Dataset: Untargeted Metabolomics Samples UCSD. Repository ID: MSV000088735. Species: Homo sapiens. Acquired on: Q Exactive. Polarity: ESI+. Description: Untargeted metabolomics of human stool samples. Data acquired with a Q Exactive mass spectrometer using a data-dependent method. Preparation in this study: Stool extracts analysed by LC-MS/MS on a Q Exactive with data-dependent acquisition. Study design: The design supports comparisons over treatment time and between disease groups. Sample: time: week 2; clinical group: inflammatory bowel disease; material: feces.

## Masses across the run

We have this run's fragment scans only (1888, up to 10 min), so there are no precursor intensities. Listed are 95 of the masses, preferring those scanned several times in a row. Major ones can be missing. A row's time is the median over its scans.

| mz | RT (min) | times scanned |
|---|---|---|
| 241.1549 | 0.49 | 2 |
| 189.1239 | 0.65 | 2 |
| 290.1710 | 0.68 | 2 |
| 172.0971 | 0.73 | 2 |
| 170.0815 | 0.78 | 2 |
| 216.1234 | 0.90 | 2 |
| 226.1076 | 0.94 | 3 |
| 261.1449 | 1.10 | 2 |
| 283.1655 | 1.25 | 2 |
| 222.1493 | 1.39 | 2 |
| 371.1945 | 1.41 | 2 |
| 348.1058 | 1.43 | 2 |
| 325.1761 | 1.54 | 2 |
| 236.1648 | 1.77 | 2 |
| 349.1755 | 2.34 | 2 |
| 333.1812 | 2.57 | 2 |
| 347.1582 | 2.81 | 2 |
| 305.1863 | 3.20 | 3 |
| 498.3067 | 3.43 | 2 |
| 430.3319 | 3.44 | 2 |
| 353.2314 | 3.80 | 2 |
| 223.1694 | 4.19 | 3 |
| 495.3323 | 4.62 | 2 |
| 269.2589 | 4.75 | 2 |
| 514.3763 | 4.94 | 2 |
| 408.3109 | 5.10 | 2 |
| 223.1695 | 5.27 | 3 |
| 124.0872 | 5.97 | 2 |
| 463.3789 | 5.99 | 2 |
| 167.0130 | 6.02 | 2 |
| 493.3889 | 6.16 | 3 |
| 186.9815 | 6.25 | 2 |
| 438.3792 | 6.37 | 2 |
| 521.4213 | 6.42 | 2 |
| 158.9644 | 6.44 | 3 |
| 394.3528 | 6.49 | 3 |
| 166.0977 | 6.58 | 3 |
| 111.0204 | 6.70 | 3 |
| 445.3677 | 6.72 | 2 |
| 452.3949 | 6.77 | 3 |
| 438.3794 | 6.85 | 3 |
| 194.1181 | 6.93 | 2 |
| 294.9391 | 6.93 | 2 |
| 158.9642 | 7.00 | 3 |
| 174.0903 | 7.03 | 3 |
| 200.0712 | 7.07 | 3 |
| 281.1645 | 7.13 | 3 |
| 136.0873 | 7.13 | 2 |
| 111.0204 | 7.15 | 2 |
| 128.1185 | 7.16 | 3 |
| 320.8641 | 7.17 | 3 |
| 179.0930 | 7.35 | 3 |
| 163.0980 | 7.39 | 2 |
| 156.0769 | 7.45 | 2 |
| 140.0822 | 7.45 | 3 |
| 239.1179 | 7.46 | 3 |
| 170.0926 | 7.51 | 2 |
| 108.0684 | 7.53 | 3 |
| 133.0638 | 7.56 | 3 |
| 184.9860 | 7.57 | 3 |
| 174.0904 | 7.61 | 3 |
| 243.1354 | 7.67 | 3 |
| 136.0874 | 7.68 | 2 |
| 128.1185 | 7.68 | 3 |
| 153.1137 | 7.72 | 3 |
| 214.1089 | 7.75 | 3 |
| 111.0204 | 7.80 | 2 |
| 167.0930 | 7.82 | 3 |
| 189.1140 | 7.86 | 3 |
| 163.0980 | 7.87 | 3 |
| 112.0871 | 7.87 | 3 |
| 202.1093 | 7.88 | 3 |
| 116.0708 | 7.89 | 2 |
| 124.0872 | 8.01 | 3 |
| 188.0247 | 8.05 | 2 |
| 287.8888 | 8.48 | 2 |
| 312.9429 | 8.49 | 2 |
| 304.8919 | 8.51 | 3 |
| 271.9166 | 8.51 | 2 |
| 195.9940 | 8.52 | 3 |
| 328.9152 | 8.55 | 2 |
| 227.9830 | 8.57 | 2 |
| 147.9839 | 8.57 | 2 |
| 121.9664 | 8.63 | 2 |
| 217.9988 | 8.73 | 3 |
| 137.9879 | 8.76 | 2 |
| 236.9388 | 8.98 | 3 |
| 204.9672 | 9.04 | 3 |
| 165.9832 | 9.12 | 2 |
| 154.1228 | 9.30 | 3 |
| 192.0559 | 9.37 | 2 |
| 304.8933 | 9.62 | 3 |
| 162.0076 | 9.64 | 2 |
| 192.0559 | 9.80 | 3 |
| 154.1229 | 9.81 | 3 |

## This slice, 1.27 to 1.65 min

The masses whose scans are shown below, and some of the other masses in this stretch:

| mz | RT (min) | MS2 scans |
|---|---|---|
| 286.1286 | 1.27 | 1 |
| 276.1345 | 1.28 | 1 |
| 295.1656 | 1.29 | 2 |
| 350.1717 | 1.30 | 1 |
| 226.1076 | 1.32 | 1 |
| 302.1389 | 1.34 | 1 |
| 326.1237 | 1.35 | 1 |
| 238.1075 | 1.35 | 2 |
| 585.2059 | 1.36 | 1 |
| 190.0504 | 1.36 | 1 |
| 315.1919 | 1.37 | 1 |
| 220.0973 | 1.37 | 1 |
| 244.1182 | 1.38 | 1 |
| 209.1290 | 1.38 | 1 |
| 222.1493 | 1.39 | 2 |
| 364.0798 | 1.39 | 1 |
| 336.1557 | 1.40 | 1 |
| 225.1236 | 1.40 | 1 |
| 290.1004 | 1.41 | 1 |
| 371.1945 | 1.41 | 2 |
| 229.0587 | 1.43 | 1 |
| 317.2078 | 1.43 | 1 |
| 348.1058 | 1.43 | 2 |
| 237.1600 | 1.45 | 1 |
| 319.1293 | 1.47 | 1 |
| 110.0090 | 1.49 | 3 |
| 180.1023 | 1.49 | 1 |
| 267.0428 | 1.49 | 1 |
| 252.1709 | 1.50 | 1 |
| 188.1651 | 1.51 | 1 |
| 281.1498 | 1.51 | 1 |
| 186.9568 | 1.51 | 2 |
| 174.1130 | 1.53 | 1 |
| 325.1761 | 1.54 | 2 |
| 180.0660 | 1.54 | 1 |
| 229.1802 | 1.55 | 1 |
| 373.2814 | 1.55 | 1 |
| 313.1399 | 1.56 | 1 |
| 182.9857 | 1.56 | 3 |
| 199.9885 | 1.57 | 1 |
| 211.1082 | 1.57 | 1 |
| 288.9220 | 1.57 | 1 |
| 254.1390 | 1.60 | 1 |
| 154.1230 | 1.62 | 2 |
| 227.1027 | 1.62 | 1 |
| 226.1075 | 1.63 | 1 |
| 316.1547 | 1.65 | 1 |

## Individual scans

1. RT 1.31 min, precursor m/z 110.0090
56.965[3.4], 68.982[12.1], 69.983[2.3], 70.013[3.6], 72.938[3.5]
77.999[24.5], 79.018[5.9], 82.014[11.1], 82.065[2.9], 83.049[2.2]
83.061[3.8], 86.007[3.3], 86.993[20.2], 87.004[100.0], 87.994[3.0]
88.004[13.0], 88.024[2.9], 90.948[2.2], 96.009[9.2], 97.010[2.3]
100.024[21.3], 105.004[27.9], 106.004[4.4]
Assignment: Likely magnesium adduct ion: MgC3H4NO2+.

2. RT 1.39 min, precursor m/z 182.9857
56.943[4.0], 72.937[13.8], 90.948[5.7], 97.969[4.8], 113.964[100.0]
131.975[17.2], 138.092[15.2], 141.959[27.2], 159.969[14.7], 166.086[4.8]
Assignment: Likely inorganic or metal-containing ion.

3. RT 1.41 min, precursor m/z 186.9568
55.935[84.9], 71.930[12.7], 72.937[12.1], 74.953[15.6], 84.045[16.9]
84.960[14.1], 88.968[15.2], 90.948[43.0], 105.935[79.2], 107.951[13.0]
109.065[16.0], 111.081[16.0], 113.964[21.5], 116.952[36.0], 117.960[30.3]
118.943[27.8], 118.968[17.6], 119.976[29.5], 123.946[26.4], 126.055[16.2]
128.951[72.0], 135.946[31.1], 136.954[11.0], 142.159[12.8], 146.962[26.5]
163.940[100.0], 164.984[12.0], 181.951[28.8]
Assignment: Likely inorganic or metal-containing ion.

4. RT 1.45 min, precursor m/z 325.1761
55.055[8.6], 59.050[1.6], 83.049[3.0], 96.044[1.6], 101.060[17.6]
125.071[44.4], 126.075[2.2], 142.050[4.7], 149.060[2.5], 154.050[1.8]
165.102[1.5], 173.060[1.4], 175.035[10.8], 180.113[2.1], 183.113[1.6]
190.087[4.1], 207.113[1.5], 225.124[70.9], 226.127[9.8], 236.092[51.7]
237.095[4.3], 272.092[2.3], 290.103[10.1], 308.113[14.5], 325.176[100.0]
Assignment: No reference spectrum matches. Formula candidates: C16H25N2O5+, score 0.28. Fragments with one fitting formula: 142.050 C6H8NO3+, 125.071 C6H9N2O+, 101.060 C5H9O2+, 55.055 C4H7+.

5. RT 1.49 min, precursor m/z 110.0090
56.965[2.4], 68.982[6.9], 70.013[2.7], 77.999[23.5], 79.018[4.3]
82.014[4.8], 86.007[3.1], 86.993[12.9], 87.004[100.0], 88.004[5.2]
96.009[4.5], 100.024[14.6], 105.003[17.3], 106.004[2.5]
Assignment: Likely magnesium adduct ion: MgC3H4NO2+.

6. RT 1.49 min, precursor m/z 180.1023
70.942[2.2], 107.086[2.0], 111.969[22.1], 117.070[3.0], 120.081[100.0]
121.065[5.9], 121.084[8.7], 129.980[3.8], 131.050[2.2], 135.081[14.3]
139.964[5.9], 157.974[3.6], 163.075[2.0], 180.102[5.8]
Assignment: C10H13NO2, seen as [M+H]+; assigned to Methyl l-phenylalaninate, COC(=O)C(N)Cc1ccccc1. Class: Carboxylic acids and derivatives.
Ranked candidates for C10H13NO2 [M+H]+: 0.98 Methyl l-phenylalaninate, COC(=O)C(N)Cc1ccccc1; 0.02 not listed
Assigned peaks: 180.102: C10H14NO2+ (precursor); 135.081: C9H11O+ loss of CH3NO; 121.065: C8H9O+ loss of C2H5NO; 120.081: C8H10N+ phenylalanine immonium

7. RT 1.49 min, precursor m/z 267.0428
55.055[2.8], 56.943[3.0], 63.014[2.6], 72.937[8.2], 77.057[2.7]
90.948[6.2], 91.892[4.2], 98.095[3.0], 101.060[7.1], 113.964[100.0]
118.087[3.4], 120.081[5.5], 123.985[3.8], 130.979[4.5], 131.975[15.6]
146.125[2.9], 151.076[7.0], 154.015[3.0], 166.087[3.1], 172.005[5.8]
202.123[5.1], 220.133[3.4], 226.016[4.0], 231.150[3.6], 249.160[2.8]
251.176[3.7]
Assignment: Likely inorganic or metal-containing ion.

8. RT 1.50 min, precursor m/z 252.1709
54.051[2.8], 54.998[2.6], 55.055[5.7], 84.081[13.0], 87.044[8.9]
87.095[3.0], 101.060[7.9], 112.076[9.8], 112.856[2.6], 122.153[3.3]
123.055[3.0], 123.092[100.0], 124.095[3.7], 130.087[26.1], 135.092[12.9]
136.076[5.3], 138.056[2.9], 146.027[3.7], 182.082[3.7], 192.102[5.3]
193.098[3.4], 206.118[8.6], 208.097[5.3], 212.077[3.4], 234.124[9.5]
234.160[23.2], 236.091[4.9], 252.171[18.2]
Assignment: Composition C13H22N3O2+; not identified further.
Assigned peaks: 252.171: C13H22N3O2+ (precursor); 234.160: C13H20N3O+ loss of H2O; 206.118: C12H16NO2+ loss of CH6N2; 192.102: C11H14NO2+ loss of C2H8N2; 136.076: C8H10NO+ loss of C5H12N2O; 135.092: C8H11N2+ loss of C5H11NO2; 130.087: C6H12NO2+ loss of C7H10N2; 123.092: C7H11N2+ loss of C6H11NO2; 112.076: C6H10NO+ loss of C7H12N2O; 101.060: C5H9O2+ loss of C8H13N3; 87.044: C4H7O2+ loss of C9H15N3; 84.081: C5H10N+ loss of C8H12N2O2; 55.055: C4H7+ loss of C9H15N3O2

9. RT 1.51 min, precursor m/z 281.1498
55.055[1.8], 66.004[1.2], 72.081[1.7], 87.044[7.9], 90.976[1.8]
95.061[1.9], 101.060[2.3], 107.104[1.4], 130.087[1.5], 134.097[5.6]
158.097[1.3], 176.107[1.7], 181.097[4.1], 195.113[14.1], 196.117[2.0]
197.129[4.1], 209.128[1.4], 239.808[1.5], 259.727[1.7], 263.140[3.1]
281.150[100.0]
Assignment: Ion formula probably C14H21N2O4+.
Assigned peaks: 281.150: C14H21N2O4+ (precursor); 263.140: C14H19N2O3+ loss of H2O; 209.128: C11H17N2O2+ loss of C3H4O2; 197.129: C10H17N2O2+ loss of C4H4O2; 195.113: C10H15N2O2+ loss of C4H6O2; 181.097: C9H13N2O2+ loss of C5H8O2; 176.107: C11H14NO+ loss of C3H7NO3; 158.097: C11H12N+ loss of C3H9NO4; 134.097: C9H12N+ loss of C5H9NO4; 130.087: C6H12NO2+ loss of C8H9NO2; 101.060: C5H9O2+ loss of C9H12N2O2; 95.061: C5H7N2+ loss of C9H14O4; 87.044: C4H7O2+ loss of C10H14N2O2; 72.081: C4H10N+; 55.055: C4H7+

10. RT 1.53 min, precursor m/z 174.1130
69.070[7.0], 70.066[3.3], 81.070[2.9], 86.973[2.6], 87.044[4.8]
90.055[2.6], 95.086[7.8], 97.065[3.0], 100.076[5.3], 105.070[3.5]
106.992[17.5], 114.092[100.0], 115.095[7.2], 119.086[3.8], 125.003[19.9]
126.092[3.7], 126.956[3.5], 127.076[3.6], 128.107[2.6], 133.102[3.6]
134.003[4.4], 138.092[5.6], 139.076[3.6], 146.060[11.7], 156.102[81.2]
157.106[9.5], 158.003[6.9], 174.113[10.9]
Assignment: Ion C8H16NO3+, likely [M+H]+ of C8H15NO3; structure open.
Assigned peaks: 174.113: C8H16NO3+ (precursor); 156.102: C8H14NO2+ loss of H2O; 138.092: C8H12NO+ loss of 2 H2O; 114.092: C6H12NO+ loss of C2H4O2; 100.076: C5H10NO+ loss of C3H6O2; 95.086: C7H11+ loss of CH5NO3; 87.044: C4H7O2+ loss of C4H9NO; 69.070: C5H9+ loss of C3H7NO3

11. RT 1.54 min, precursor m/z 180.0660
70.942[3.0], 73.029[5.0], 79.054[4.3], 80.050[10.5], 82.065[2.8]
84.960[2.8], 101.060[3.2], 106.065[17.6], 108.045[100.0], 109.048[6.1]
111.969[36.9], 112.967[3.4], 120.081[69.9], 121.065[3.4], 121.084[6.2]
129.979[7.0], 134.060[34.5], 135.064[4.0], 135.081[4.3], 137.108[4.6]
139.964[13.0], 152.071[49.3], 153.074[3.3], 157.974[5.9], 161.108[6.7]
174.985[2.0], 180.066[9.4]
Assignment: Composition C9H10NO3+; not identified further.
Ranked candidates: 0.12 2-[2-formyl-5-(hydroxymethyl)pyrrol-1-yl]propanoic acid, CC(C(=O)O)n1c(C=O)ccc1CO as [M+H-H2O]+ (in silico); 0.08 CC1C(=O)OCc2ccc(C=O)n21 as [M+H]+; 0.80 not listed
Assigned peaks: 180.066: C9H10NO3+ (precursor); 152.071: C8H10NO2+ loss of CO; 134.060: C8H8NO+ loss of CH2O2; 108.045: C6H6NO+ loss of C3H4O2; 106.065: C7H8N+ loss of C2H2O3; 80.050: C5H6N+ loss of C4H4O3; 79.054: C6H7+ loss of C3H3NO3; 73.029: C3H5O2+ loss of C6H5NO

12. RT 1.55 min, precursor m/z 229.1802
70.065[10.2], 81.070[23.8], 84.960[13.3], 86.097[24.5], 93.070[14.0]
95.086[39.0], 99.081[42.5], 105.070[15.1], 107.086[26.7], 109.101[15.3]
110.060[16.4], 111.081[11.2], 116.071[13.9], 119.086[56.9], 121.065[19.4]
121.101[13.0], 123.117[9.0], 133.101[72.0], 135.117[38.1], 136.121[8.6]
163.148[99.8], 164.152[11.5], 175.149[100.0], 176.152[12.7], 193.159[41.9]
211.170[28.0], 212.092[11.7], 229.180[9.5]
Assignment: The ion is best explained as C13H25O3+.
Assigned peaks: 229.180: C13H25O3+ (precursor); 211.170: C13H23O2+ loss of H2O; 193.159: C13H21O+ loss of 2 H2O; 175.149: C13H19+ loss of 3 H2O; 163.148: C12H19+; 135.117: C10H15+; 133.101: C10H13+; 123.117: C9H15+ loss of C4H10O3; 121.101: C9H13+; 121.065: C8H9O+; 119.086: C9H11+; 111.081: C7H11O+ loss of C6H14O2; 109.101: C8H13+ loss of C5H12O3; 107.086: C8H11+; 105.070: C8H9+; 99.081: C6H11O+ loss of C7H14O2; 95.086: C7H11+ loss of C6H14O3; 93.070: C7H9+; 81.070: C6H9+ loss of C7H16O3

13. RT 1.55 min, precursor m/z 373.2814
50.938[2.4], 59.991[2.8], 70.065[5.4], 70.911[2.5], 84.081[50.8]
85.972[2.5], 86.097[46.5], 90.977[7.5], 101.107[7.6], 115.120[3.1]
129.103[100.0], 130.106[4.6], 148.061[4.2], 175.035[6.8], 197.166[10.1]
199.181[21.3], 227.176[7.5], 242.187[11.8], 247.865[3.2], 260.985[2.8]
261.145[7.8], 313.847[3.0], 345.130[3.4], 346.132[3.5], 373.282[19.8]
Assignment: Ion C18H37N4O4+, likely [M+H]+ of C18H36N4O4; structure open. Class: Polypeptides.
Ranked candidates for C18H36N4O4 [M+H]+: 0.08 Lys-Leu-Leu, CC(C)CC(NC(=O)C(CC(C)C)NC(=O)C(N)CCCCN)C(=O)O; 0.04 Lys-Leu-Ile, CCC(C)C(NC(=O)C(CC(C)C)NC(=O)C(N)CCCCN)C(=O)O; 0.04 Lys-Ile-Leu, CCC(C)C(NC(=O)C(N)CCCCN)C(=O)NC(CC(C)C)C(=O)O; 0.04 Lys-Ile-Ile, CCC(C)C(NC(=O)C(NC(=O)C(N)CCCCN)C(C)CC)C(=O)O; 0.80 not listed
Assigned peaks: 373.282: C18H37N4O4+ (precursor); 242.187: C12H24N3O2+ loss of C6H13NO2; 227.176: C12H23N2O2+ loss of C6H14N2O2; 199.181: C11H23N2O+ loss of C7H14N2O3; 197.166: C11H21N2O+ loss of C7H16N2O3; 148.061: C5H10NO4+; 129.103: C6H13N2O+; 101.107: C5H13N2+; 86.097: C5H12N+; 84.081: C5H10N+; 70.065: C4H8N+

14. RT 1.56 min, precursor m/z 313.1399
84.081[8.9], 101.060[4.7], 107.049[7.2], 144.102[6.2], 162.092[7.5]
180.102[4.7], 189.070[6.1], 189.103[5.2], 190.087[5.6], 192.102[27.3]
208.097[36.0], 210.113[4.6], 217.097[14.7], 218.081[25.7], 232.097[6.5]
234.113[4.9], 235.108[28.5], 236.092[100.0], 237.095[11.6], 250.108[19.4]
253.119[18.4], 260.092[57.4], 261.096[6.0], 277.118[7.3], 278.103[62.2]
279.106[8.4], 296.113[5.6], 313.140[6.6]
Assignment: Ion C14H21N2O6+, likely [M+H]+ of C14H20N2O6; structure open.
Assigned peaks: 313.140: C14H21N2O6+ (precursor); 296.113: C14H18NO6+ loss of NH3; 278.103: C14H16NO5+ loss of H2O + NH3; 277.118: C14H17N2O4+ loss of 2 H2O; 260.092: C14H14NO4+ loss of 2 H2O + NH3; 253.119: C12H17N2O4+ loss of C2H4O2; 250.108: C13H16NO4+ loss of CH5NO2; 236.092: C12H14NO4+ loss of C2H7NO2; 235.108: C12H15N2O3+ loss of C2H6O3; 234.113: C13H16NO3+ loss of CH5NO3; 232.097: C13H14NO3+; 218.081: C12H12NO3+; 217.097: C12H13N2O2+; 210.113: C11H16NO3+ loss of C3H5NO3; 208.097: C11H14NO3+ loss of C3H7NO3; 192.102: C11H14NO2+ loss of C3H7NO4; 190.087: C11H12NO2+ loss of C3H9NO4; 189.103: C11H13N2O+ loss of C3H8O5; 180.102: C10H14NO2+ loss of C4H7NO4; 162.092: C10H12NO+ loss of C4H9NO5; 144.102: C7H14NO2+ loss of C7H7NO4; 107.049: C7H7O+; 101.060: C5H9O2+; 84.081: C5H10N+

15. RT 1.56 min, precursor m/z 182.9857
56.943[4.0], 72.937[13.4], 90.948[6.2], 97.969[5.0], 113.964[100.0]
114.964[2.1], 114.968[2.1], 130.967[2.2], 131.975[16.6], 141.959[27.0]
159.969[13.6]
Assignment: Likely inorganic or metal-containing ion.

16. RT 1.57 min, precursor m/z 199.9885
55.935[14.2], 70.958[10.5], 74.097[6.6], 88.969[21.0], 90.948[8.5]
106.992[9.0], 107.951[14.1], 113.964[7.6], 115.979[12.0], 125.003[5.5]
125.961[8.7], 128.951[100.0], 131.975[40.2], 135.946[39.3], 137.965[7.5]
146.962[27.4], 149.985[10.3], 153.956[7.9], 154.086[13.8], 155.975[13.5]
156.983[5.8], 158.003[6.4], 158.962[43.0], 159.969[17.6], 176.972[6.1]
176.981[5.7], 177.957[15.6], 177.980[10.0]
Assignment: Likely inorganic or metal-containing ion.

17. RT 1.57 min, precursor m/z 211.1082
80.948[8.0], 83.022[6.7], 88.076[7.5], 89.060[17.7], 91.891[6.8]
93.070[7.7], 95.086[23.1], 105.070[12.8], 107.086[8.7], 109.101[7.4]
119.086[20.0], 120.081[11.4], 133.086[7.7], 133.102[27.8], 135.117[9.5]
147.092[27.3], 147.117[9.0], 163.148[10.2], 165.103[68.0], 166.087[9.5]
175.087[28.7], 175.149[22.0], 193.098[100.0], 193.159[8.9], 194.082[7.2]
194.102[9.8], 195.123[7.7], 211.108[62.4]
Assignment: Ion C10H15N2O3+, likely [M+H]+ of C10H14N2O3; structure open.
Assigned peaks: 211.108: C10H15N2O3+ (precursor); 194.082: C10H12NO3+ loss of NH3; 193.098: C10H13N2O2+ loss of H2O; 175.087: C10H11N2O+ loss of 2 H2O; 166.087: C9H12NO2+ loss of CH3NO; 165.103: C9H13N2O+ loss of CH2O2; 147.092: C9H11N2+ loss of CH2O2 + H2O; 133.086: C6H13O3+ loss of C4H2N2; 120.081: C8H10N+ loss of C2H5NO3; 119.086: C9H11+ loss of CH4N2O3; 109.101: C8H13+ loss of C2H2N2O3; 107.086: C8H11+ loss of C2H4N2O3; 105.070: C8H9+ loss of C2H6N2O3; 95.086: C7H11+ loss of C3H4N2O3; 93.070: C7H9+ loss of C3H6N2O3; 89.060: C4H9O2+ loss of C6H6N2O; 88.076: C4H10NO+ loss of C6H5NO2

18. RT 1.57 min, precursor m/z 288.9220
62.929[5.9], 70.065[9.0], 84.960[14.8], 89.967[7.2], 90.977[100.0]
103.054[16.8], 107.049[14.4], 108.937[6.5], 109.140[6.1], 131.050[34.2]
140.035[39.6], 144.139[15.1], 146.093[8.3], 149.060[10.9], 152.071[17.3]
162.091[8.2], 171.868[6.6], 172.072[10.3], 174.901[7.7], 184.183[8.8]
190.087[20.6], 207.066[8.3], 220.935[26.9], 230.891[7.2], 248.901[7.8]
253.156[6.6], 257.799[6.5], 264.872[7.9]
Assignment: Likely inorganic or metal-containing ion. A better scan would help confirm this.

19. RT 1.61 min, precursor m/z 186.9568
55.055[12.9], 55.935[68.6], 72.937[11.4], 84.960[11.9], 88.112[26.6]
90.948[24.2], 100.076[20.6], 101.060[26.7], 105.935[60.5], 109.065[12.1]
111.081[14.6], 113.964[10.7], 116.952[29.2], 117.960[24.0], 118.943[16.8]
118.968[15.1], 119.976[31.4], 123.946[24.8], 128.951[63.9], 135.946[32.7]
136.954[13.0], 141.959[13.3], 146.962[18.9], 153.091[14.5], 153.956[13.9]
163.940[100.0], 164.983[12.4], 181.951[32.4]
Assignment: Likely inorganic or metal-containing ion.

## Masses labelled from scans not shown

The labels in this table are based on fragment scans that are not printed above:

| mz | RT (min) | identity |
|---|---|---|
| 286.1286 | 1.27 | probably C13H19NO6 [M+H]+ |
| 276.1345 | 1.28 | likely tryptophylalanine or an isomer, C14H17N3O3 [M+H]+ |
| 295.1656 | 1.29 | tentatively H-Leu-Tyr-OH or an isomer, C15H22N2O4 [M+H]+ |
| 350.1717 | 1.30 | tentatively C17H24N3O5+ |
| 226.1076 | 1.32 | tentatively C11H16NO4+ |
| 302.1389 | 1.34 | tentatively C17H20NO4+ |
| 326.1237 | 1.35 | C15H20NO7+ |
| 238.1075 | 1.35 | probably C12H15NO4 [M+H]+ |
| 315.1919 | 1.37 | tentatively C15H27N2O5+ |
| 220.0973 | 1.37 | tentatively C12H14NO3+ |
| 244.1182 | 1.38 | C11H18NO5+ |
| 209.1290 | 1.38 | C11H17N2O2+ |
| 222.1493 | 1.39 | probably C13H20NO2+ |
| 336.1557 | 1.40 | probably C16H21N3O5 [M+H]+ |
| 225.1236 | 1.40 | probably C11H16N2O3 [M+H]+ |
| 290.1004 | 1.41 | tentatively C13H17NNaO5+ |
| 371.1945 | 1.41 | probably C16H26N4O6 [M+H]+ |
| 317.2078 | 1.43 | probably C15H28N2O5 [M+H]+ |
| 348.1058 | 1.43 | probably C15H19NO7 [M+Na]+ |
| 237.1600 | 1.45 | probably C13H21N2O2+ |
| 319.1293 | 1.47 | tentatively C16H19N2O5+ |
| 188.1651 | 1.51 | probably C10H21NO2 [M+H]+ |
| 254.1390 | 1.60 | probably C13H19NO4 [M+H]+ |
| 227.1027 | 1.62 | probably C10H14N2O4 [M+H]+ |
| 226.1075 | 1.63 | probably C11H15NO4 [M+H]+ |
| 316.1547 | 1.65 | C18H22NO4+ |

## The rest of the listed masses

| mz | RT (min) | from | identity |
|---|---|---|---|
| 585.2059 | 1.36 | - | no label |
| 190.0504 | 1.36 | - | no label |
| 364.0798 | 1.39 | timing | probably [M+K]+ of the molecule that gives 348.1058 (C15H19NO7) |
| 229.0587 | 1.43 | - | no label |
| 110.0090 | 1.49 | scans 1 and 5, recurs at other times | probably a magnesium adduct ion (perhaps background, or a peak's tail) |
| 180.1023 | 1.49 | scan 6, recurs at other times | Methyl l-phenylalaninate, C10H13NO2 [M+H]+ (perhaps background, or a peak's tail) |
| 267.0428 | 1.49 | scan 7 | probably an inorganic or metal-containing ion |
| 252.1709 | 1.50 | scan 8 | C13H22N3O2+ |
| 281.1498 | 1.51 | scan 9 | tentatively C14H21N2O4+ |
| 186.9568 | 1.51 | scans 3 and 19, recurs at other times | probably an inorganic or metal-containing ion (perhaps background, or a peak's tail) |
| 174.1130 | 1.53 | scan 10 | probably C8H15NO3 [M+H]+ |
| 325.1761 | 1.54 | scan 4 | no label |
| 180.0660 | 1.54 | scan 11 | C9H10NO3+ |
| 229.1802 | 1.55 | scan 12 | C13H25O3+ |
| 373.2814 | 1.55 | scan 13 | probably C18H36N4O4 [M+H]+ |
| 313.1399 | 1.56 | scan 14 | probably C14H20N2O6 [M+H]+ |
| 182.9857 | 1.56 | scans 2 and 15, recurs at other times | probably an inorganic or metal-containing ion (perhaps background, or a peak's tail) |
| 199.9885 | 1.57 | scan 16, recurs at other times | probably an inorganic or metal-containing ion (perhaps background, or a peak's tail) |
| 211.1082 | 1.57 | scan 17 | probably C10H14N2O3 [M+H]+ |
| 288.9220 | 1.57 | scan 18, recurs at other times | probably an inorganic or metal-containing ion (perhaps background, or a peak's tail) |
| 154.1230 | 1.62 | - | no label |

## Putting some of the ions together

- At 1.43 min, 2 masses probably come from one molecule, C15H19NO7: 348.1058 [M+Na]+ and 364.0798 [M+K]+.